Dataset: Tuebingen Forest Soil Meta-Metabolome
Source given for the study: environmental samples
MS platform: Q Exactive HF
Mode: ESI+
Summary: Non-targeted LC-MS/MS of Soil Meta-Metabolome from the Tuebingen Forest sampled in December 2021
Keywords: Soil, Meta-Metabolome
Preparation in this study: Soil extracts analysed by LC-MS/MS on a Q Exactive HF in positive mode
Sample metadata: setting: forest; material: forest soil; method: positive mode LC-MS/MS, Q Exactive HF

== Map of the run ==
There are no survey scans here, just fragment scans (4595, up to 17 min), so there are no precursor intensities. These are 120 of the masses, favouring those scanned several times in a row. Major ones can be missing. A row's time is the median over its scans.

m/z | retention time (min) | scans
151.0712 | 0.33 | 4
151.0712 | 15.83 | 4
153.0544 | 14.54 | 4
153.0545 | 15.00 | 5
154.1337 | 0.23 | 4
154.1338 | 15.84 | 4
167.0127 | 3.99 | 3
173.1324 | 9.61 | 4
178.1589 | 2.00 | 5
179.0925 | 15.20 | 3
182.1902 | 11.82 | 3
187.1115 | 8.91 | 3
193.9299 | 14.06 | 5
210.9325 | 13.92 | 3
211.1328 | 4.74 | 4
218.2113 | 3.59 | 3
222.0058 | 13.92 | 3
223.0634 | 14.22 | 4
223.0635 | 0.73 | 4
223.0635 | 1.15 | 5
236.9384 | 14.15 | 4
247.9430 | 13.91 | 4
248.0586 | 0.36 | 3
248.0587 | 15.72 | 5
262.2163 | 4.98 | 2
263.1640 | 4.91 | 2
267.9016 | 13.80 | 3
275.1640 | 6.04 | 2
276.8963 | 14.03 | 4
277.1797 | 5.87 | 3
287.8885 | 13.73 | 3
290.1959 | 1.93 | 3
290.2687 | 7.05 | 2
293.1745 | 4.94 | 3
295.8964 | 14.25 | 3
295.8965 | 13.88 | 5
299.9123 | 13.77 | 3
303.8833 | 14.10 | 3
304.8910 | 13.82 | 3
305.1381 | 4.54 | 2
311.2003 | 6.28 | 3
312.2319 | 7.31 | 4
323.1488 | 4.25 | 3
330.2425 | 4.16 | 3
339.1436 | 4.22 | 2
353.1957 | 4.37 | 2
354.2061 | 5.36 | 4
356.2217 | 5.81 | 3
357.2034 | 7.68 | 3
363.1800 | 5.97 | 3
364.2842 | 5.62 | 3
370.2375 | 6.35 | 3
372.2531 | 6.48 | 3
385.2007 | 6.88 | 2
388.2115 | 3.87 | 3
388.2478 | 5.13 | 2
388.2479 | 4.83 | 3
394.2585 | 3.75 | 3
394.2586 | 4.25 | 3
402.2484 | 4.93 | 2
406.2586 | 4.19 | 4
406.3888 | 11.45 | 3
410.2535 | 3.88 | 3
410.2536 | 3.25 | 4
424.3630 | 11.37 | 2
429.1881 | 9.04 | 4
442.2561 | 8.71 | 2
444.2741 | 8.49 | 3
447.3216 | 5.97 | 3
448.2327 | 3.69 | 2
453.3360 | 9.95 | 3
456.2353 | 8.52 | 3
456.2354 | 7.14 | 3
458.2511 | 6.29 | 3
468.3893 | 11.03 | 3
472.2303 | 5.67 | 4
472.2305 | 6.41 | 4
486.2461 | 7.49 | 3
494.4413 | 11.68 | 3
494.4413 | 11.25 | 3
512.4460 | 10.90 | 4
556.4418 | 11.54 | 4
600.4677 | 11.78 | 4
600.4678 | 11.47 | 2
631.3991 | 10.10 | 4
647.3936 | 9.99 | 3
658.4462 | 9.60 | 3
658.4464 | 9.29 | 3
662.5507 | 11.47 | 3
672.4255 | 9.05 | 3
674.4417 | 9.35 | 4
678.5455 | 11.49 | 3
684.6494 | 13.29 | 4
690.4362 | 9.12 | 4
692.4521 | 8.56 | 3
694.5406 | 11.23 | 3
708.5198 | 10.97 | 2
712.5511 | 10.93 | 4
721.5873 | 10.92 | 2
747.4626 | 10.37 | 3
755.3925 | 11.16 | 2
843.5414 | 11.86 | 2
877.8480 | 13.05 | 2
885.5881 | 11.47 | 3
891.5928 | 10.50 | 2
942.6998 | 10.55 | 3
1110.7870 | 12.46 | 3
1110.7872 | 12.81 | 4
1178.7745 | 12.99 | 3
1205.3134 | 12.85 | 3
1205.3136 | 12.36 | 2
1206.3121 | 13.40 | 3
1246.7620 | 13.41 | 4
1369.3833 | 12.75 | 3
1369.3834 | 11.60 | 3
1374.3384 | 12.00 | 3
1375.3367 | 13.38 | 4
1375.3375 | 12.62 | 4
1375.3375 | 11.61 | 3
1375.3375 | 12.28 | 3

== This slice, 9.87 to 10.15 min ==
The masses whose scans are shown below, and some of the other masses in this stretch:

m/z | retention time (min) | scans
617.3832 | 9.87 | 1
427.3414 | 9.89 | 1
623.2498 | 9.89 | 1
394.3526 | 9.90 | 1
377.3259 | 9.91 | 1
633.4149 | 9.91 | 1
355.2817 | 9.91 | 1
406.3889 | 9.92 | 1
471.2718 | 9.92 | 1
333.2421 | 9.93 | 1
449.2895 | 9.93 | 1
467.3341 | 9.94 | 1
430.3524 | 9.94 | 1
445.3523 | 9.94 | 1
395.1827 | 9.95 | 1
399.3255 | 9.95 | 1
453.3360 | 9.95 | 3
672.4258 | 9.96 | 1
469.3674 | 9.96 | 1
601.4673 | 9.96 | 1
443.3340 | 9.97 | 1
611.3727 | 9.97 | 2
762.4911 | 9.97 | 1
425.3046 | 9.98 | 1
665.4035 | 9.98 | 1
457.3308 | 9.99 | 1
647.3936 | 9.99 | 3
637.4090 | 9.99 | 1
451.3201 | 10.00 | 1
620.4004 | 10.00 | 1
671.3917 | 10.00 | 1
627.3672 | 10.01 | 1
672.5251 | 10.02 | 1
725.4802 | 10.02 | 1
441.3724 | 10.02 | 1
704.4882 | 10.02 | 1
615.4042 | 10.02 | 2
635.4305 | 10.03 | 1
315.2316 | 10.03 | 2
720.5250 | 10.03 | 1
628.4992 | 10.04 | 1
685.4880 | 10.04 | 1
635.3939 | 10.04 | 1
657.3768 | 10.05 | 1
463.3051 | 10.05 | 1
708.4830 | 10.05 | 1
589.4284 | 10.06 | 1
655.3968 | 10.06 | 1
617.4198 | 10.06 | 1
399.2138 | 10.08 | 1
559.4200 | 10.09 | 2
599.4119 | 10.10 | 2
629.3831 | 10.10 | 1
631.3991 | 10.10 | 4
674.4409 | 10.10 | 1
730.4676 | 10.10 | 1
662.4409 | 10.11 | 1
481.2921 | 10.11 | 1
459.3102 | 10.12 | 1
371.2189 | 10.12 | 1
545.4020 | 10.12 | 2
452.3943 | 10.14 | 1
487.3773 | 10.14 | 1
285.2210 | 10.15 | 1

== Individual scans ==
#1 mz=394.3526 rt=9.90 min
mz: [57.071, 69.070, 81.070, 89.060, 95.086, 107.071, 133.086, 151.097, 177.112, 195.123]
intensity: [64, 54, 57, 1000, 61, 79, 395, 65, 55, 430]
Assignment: C21H48NO5+; most likely C21H44O5 as [M+NH4]+. No structure assigned.
Possible structures for C21H44O5 [M+NH4]+ (probability):
2-[2-[2-(2-tridecoxyethoxy)ethoxy]ethoxy]ethanol, CCCCCCCCCCCCCOCCOCCOCCOCCO (0.13)
2-[2-[2-(2-tridecan-7-yloxyethoxy)ethoxy]ethoxy]ethanol, CCCCCCC(CCCCCC)OCCOCCOCCOCCO (0.06)
CCCCCCCCCCCC(C)OCCOCCOCCOCCO (in silico) (0.04)
other (0.77)
Fragment ions:
57.071 = C4H9+
69.070 = C5H9+
81.070 = C6H9+
95.086 = C7H11+
107.071 = C4H11O3+
151.097 = C6H15O4+
195.123 = C8H19O5+

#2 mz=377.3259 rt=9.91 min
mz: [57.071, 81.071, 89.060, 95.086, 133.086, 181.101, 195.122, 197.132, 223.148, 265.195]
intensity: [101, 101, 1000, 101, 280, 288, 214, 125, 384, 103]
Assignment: Appears at about the same time as scan 1, and the two masses fit one molecule, C21H44O5, as [M+NH4]+ there and [M+H]+ here. So this ion is probably C21H45O5+.
Possible structures for C21H44O5 [M+H]+ (probability):
2-[2-[2-(2-tridecoxyethoxy)ethoxy]ethoxy]ethanol, CCCCCCCCCCCCCOCCOCCOCCOCCO (0.51)
other (0.49)
Fragment ions:
57.071 = C4H9+
81.071 = C6H9+
95.086 = C7H11+
195.122 = C8H19O5+

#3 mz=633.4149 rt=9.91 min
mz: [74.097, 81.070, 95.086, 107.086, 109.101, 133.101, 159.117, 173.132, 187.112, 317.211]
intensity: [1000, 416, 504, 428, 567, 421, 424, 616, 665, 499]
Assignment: Ion formula probably C40H57O6+.
Fragment ions:
81.070 = C6H9+
95.086 = C7H11+
107.086 = C8H11+
109.101 = C8H13+
187.112 = C13H15O+
317.211 = C20H29O3+

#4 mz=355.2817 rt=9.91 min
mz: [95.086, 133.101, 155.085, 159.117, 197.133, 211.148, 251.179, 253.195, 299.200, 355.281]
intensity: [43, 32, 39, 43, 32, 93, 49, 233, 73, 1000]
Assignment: Ion formula probably C19H40NaO4+. This ion alone may not settle the call.

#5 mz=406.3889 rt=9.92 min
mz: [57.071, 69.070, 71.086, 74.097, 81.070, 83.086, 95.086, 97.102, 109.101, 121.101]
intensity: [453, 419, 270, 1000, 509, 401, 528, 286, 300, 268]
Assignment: Ion formula probably C23H52NO4+. A better scan would help confirm this.
Fragment ions:
57.071 = C4H9+
69.070 = C5H9+
71.086 = C5H11+
81.070 = C6H9+
83.086 = C6H11+
95.086 = C7H11+
97.102 = C7H13+
109.101 = C8H13+

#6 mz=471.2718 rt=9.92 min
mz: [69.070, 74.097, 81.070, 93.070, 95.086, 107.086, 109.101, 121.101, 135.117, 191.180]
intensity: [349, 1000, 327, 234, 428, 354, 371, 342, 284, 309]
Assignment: C26H40NaO6+; most likely C26H40O6 as [M+Na]+. No structure assigned.
Fragment ions:
69.070 = C5H9+
81.070 = C6H9+
93.070 = C7H9+
95.086 = C7H11+
107.086 = C8H11+
109.101 = C8H13+
191.180 = C14H23+

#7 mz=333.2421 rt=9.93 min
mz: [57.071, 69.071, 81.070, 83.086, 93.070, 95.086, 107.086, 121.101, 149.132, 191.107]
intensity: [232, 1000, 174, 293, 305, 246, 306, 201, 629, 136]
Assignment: C21H33O3+; most likely C21H32O3 as [M+H]+. No structure assigned.
Possible structures for C21H32O3 [M+H]+ (probability):
Demethylincisterol A3, CC(C)C(C)C=CC(C)C1CCC2C3=CC(=O)OC3(O)CCC21C (0.33)
Camphosterol A, CC(C=CC(C)C1CCC2C3=CC(=O)OC3CCC21C)C(C)CO (0.12)
Fusariumin C, CCC(C)C(C)C=CC(C)C1CCC2=C(C(=O)O)C(=O)CCC21C (0.05)
Fusosteride A, CC(C)C(C)C=CC(C)C1CCC2=C(CC(=O)O)C(=O)CCC21C (0.05)
other (0.45)
Fragment ions:
57.071 = C4H9+
69.071 = C5H9+
81.070 = C6H9+
83.086 = C6H11+
93.070 = C7H9+
95.086 = C7H11+
107.086 = C8H11+
149.132 = C11H17+
191.107 = C12H15O2+

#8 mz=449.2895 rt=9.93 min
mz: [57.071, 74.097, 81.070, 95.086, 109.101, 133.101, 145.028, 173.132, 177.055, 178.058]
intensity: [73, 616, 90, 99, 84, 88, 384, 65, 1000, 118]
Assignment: Appears at about the same time as scan 6, and the two masses fit one molecule, C26H40O6, as [M+Na]+ there and [M+H]+ here. Tentatively 16-feruloyloxypalmitic acid, COc1cc(C=CC(=O)OCCCCCCCCCCCCCCCC(=O)O)ccc1O or a related isomer (C26H40O6, [M+H]+).
Possible structures for C26H40O6 [M+H]+ (probability):
16-feruloyloxypalmitic acid, COc1cc(C=CC(=O)OCCCCCCCCCCCCCCCC(=O)O)ccc1O (0.35)
CCCCCCCCCCCCCCC(OC(=O)C=Cc1ccc(O)c(OC)c1)C(=O)O (0.03)
other (0.62)
Fragment ions:
57.071 = C4H9+
81.070 = C6H9+
95.086 = C7H11+
109.101 = C8H13+
145.028 = C9H5O2+
177.055 = C10H9O3+

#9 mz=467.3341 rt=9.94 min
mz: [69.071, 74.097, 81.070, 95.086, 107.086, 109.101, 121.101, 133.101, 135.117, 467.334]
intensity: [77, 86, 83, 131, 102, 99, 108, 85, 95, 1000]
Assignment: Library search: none. Formula: undetermined. Small ions: 109.101 C8H13+, 107.086 C8H11+, 95.086 C7H11+, 81.070 C6H9+.

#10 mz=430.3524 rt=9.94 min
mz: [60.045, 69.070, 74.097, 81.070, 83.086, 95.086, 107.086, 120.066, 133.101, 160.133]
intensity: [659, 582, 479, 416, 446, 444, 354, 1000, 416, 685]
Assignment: Ion formula probably C24H48NO5+.
Fragment ions:
60.045 = C2H6NO+
69.070 = C5H9+
74.097 = C4H12N+
81.070 = C6H9+
83.086 = C6H11+
95.086 = C7H11+
107.086 = C8H11+
120.066 = C4H10NO3+
160.133 = C8H18NO2+

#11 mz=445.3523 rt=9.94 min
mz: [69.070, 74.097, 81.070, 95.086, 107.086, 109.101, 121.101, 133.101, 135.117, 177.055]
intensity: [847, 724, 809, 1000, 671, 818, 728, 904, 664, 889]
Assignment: Ion formula probably C25H49O6+. This ion alone may not settle the call.
Fragment ions:
69.070 = C5H9+
81.070 = C6H9+
95.086 = C7H11+
107.086 = C8H11+
109.101 = C8H13+

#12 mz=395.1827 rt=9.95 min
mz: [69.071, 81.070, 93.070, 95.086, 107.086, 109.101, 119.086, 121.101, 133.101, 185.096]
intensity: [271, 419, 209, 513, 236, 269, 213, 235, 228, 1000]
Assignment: C22H28NaO5+; most likely C22H28O5 as [M+Na]+. No structure assigned.
Fragment ions:
69.071 = C5H9+
81.070 = C6H9+
93.070 = C7H9+
95.086 = C7H11+
107.086 = C8H11+
109.101 = C8H13+
119.086 = C9H11+
185.096 = C13H13O+

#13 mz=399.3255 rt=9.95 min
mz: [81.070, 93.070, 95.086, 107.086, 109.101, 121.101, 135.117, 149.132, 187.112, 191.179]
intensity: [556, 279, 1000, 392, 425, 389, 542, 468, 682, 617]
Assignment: The ion is C27H43O2+. Class: Steroids and steroid derivatives.
Possible structures for C27H44O3 [M+H-H2O]+ (probability):
3-Epicabraleahydroxylactone, CC1(C2CCC3(C)C2CCC2C4(C)CCC(O)C(C)(C)C4CCC23C)CCC(=O)O1 (0.19)
other (0.81)
Fragment ions:
81.070 = C6H9+
93.070 = C7H9+
95.086 = C7H11+
107.086 = C8H11+
109.101 = C8H13+
149.132 = C11H17+
187.112 = C13H15O+
191.179 = C14H23+

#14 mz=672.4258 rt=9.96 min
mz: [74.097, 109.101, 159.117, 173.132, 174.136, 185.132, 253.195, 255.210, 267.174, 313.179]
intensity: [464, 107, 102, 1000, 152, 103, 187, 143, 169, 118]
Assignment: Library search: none. Formula: undetermined. Small ions: 109.101 C8H13+.

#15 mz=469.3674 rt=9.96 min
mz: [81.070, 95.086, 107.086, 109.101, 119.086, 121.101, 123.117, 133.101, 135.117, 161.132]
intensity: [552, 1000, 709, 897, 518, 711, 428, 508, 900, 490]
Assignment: The ion is C31H49O3+.
Fragment ions:
81.070 = C6H9+
95.086 = C7H11+
107.086 = C8H11+
109.101 = C8H13+
119.086 = C9H11+
123.117 = C9H15+
161.132 = C12H17+

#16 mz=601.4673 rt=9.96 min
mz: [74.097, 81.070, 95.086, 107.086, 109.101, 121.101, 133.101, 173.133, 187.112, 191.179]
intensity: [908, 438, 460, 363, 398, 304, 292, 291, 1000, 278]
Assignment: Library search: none. Formula: undetermined. Small ions: 109.101 C8H13+, 107.086 C8H11+, 95.086 C7H11+.

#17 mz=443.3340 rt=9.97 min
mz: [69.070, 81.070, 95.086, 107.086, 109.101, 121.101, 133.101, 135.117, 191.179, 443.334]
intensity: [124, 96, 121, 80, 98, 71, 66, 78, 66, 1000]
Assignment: C23H48NaO6+; most likely C23H48O6 as [M+Na]+. No structure assigned. This ion alone may not settle the call.
Fragment ions:
69.070 = C5H9+
81.070 = C6H9+
95.086 = C7H11+
107.086 = C8H11+
109.101 = C8H13+
191.179 = C14H23+
443.334 = C23H48NaO6+ precursor

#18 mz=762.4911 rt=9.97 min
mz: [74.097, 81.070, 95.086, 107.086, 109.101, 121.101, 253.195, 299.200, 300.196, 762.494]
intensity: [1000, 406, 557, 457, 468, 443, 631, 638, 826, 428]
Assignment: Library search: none. Formula: undetermined. Small ions: 109.101 C8H13+, 107.086 C8H11+, 95.086 C7H11+, 81.070 C6H9+, 74.097 C4H12N+.

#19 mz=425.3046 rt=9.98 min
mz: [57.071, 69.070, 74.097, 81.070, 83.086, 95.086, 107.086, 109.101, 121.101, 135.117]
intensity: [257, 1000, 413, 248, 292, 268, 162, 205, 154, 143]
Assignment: Ion formula probably C28H41O3+.
Fragment ions:
57.071 = C4H9+
69.070 = C5H9+
81.070 = C6H9+
83.086 = C6H11+
95.086 = C7H11+
107.086 = C8H11+
109.101 = C8H13+

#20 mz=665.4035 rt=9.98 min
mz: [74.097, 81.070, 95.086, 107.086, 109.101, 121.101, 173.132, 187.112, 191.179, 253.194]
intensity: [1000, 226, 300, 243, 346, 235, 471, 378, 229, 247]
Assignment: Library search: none. Formula: undetermined. Small ions: 109.101 C8H13+, 107.086 C8H11+, 95.086 C7H11+, 81.070 C6H9+.

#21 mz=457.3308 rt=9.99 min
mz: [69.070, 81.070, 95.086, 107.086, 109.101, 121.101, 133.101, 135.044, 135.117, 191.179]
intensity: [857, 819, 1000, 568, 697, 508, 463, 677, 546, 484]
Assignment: Ion formula probably C29H45O4+. The call may need more than this one scan.
Fragment ions:
69.070 = C5H9+
81.070 = C6H9+
95.086 = C7H11+
107.086 = C8H11+
109.101 = C8H13+
135.044 = C8H7O2+
191.179 = C14H23+

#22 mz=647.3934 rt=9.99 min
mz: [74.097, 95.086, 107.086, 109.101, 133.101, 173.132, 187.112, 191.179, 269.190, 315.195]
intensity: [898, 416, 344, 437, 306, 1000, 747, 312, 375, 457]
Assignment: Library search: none. Formula: undetermined. Small ions: 109.101 C8H13+, 107.086 C8H11+, 95.086 C7H11+.

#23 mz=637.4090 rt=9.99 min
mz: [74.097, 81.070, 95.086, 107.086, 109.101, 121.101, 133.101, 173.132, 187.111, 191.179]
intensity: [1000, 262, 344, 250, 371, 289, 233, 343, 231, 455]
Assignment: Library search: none. Formula: undetermined. Small ions: 109.101 C8H13+, 107.086 C8H11+, 95.086 C7H11+, 81.070 C6H9+.

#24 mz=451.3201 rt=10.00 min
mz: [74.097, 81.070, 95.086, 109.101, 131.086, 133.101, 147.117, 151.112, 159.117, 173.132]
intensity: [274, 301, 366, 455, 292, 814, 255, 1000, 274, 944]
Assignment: The ion is C30H43O3+.
Fragment ions:
81.070 = C6H9+
95.086 = C7H11+
109.101 = C8H13+
151.112 = C10H15O+

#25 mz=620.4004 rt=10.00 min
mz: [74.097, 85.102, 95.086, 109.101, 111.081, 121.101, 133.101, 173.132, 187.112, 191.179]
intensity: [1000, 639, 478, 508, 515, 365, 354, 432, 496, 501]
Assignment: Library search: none. Formula candidates: C31H58NO11+ 0.53. Under C31H58NO11+: assigned product ions: 191.179 C14H23+, 187.112 C13H15O+, 111.081 C7H11O+, 109.101 C8H13+, 95.086 C7H11+, 85.102 C6H13+.

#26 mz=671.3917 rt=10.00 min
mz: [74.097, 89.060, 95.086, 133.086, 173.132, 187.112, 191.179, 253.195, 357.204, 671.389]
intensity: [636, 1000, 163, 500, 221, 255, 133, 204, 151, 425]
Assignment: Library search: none. Formula: undetermined. Small ions: 95.086 C7H11+, 89.060 C4H9O2+. Often a marker: 89.060 (polyethylene glycol unit); isomers are possible.

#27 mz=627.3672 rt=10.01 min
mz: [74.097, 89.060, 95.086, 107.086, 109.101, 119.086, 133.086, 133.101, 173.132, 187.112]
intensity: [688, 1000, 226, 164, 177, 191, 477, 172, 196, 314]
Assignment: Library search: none. Formula: undetermined. Small ions: 119.086 C9H11+, 109.101 C8H13+, 107.086 C8H11+, 95.086 C7H11+, 89.060 C4H9O2+. Often a marker: 89.060 (polyethylene glycol unit); isomers are possible.

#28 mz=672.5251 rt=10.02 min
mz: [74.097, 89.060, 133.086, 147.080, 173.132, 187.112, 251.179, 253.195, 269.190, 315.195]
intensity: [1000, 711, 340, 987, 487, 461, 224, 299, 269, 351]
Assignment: The ion is C34H74NO11+. A better scan would help confirm this.
Fragment ions:
89.060 = C4H9O2+
147.080 = C10H11O+
187.112 = C13H15O+
251.179 = C19H23+
253.195 = C19H25+
269.190 = C19H25O+

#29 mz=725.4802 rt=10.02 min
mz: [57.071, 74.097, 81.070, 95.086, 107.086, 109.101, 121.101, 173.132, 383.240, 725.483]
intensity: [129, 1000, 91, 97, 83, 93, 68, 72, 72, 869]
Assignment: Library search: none. Formula: undetermined. Small ions: 109.101 C8H13+, 107.086 C8H11+, 95.086 C7H11+, 81.070 C6H9+.

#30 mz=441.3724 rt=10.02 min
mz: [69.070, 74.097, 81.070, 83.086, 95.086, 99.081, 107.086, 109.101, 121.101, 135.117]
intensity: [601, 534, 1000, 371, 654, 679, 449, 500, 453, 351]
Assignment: C30H49O2+; most likely C30H48O2 as [M+H]+. No structure assigned.
Possible structures for C30H48O2 [M+H]+ (probability):
Soyaspongenol C, CC1(C)C=CC2(C)CCC3(C)C(=CCC4C5(C)CCC(O)C(C)(CO)C5CCC43C)C2C1 (0.08)
betulone, C=C(C)C1CCC2(CO)CCC3(C)C(CCC4C5(C)CCC(=O)C(C)(C)C5CCC43C)C12 (0.08)
allobetulone, CC1(C)CCC23CCC4(C)C(CCC5C6(C)CCC(=O)C(C)(C)C6CCC54C)C2C1OC3 (0.06)
other (0.78)
Fragment ions:
69.070 = C5H9+
81.070 = C6H9+
83.086 = C6H11+
95.086 = C7H11+
99.081 = C6H11O+
107.086 = C8H11+
109.101 = C8H13+

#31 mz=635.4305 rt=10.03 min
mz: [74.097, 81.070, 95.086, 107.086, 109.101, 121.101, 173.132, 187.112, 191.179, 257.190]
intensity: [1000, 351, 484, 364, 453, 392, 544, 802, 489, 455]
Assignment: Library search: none. Formula: undetermined. Small ions: 109.101 C8H13+, 107.086 C8H11+, 95.086 C7H11+, 81.070 C6H9+.

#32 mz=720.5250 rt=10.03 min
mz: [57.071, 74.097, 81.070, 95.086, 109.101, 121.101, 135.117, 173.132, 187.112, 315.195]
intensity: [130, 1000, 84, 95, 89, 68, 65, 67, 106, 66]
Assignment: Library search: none. Formula: undetermined. Small ions: 109.101 C8H13+, 95.086 C7H11+.

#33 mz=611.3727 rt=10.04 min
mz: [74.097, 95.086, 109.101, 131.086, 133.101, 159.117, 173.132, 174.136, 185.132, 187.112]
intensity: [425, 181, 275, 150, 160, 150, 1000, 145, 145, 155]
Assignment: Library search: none. Formula: undetermined. Small ions: 109.101 C8H13+, 95.086 C7H11+.

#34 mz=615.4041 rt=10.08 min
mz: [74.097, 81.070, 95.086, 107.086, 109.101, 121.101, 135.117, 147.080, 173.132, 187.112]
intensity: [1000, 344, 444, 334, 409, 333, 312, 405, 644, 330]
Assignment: Ion formula probably C40H55O5+. This ion alone may not settle the call.
Fragment ions:
81.070 = C6H9+
95.086 = C7H11+
107.086 = C8H11+
109.101 = C8H13+
147.080 = C10H11O+
187.112 = C13H15O+

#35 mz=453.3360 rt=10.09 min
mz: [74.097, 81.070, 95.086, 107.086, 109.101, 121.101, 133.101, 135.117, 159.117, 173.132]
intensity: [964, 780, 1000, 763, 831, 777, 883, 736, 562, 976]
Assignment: The ion is C30H45O3+.
Fragment ions:
81.070 = C6H9+
95.086 = C7H11+
107.086 = C8H11+
109.101 = C8H13+

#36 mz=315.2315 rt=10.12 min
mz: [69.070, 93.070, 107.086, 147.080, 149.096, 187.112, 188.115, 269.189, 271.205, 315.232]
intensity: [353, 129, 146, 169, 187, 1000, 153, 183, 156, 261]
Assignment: The ion is C21H31O2+.
Fragment ions:
69.070 = C5H9+
93.070 = C7H9+
107.086 = C8H11+
147.080 = C10H11O+
149.096 = C10H13O+
187.112 = C13H15O+
269.189 = C19H25O+ (loss of C2H6O)
271.205 = C19H27O+ (loss of C2H4O)
315.232 = C21H31O2+ precursor

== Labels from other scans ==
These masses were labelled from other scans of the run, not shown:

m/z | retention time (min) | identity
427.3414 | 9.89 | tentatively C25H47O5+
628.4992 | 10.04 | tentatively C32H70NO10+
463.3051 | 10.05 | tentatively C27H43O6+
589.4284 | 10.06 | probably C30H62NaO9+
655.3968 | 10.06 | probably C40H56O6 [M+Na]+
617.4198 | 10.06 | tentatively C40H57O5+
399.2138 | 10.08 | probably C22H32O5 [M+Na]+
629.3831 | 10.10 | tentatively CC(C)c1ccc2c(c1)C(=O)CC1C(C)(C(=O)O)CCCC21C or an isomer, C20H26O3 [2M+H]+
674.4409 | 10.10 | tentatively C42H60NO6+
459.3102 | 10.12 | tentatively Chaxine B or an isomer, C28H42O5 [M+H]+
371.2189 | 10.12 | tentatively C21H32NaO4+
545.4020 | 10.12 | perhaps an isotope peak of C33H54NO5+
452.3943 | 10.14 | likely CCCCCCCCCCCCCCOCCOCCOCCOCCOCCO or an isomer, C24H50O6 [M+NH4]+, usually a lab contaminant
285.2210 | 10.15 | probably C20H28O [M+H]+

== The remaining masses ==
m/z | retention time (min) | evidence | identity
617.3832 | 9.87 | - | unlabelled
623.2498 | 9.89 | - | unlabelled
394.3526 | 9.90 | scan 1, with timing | probably [M+NH4]+ of the molecule that gives 377.3259 (C21H44O5)
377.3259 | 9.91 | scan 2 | probably C21H44O5 [M+H]+
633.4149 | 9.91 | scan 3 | tentatively C40H57O6+
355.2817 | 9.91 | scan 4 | tentatively C19H40NaO4+
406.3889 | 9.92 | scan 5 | tentatively C23H52NO4+
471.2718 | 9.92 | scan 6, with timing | probably [M+Na]+ of the molecule that gives 449.2895 (tentatively 16-feruloyloxypalmitic acid or an isomer)
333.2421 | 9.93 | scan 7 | probably C21H32O3 [M+H]+
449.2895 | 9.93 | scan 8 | tentatively 16-feruloyloxypalmitic acid or an isomer, C26H40O6 [M+H]+
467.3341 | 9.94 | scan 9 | unlabelled
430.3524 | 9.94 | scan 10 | tentatively C24H48NO5+
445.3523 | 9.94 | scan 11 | tentatively C25H49O6+
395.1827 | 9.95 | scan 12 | probably C22H28O5 [M+Na]+
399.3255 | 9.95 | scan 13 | C27H43O2+
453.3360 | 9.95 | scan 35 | C30H45O3+
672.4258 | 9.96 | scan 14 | unlabelled
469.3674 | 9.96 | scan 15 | C31H49O3+
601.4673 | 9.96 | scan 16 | unlabelled
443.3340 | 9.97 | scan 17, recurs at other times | probably C23H48O6 [M+Na]+ (perhaps background, or a peak's tail)
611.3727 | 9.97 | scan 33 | unlabelled
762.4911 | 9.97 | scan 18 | unlabelled
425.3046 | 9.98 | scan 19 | tentatively C28H41O3+
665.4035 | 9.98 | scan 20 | unlabelled
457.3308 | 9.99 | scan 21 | tentatively C29H45O4+
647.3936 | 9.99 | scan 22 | unlabelled
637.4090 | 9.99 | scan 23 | unlabelled
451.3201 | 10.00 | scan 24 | C30H43O3+
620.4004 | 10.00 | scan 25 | unlabelled
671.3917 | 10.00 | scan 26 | unlabelled
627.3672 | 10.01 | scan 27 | unlabelled
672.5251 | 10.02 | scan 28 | probably C34H74NO11+
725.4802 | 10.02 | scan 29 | unlabelled
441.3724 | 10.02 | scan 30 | probably C30H48O2 [M+H]+
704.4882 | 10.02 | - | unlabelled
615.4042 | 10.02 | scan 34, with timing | probably [M+H-H2O]+ of the molecule that gives 655.3968 (C40H56O6)
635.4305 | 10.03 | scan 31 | unlabelled
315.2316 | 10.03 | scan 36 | C21H31O2+
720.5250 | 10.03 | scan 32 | unlabelled
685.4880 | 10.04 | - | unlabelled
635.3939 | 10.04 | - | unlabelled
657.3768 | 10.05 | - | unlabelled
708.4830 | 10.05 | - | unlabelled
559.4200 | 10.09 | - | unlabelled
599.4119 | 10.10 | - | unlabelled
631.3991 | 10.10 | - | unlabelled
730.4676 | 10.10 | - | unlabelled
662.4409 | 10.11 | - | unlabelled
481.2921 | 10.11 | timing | probably [M+Na]+ of the molecule that gives 459.3102 (tentatively Chaxine B or an isomer)
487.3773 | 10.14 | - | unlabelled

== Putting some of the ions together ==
- At 9.91 min, 2 masses probably come from one molecule, C21H44O5: 377.3259 [M+H]+ and 394.3526 [M+NH4]+.
- At 9.93 min, 2 masses probably come from one molecule, tentatively 16-feruloyloxypalmitic acid or an isomer (C26H40O6): 449.2895 [M+H]+ and 471.2718 [M+Na]+.
- At 10.06 min, 2 masses probably come from one molecule, C40H56O6: 655.3968 [M+Na]+ and 615.4042 [M+H-H2O]+.
- At 10.12 min, 2 masses probably come from one molecule, tentatively Chaxine B or an isomer (C28H42O5): 459.3102 [M+H]+ and 481.2921 [M+Na]+.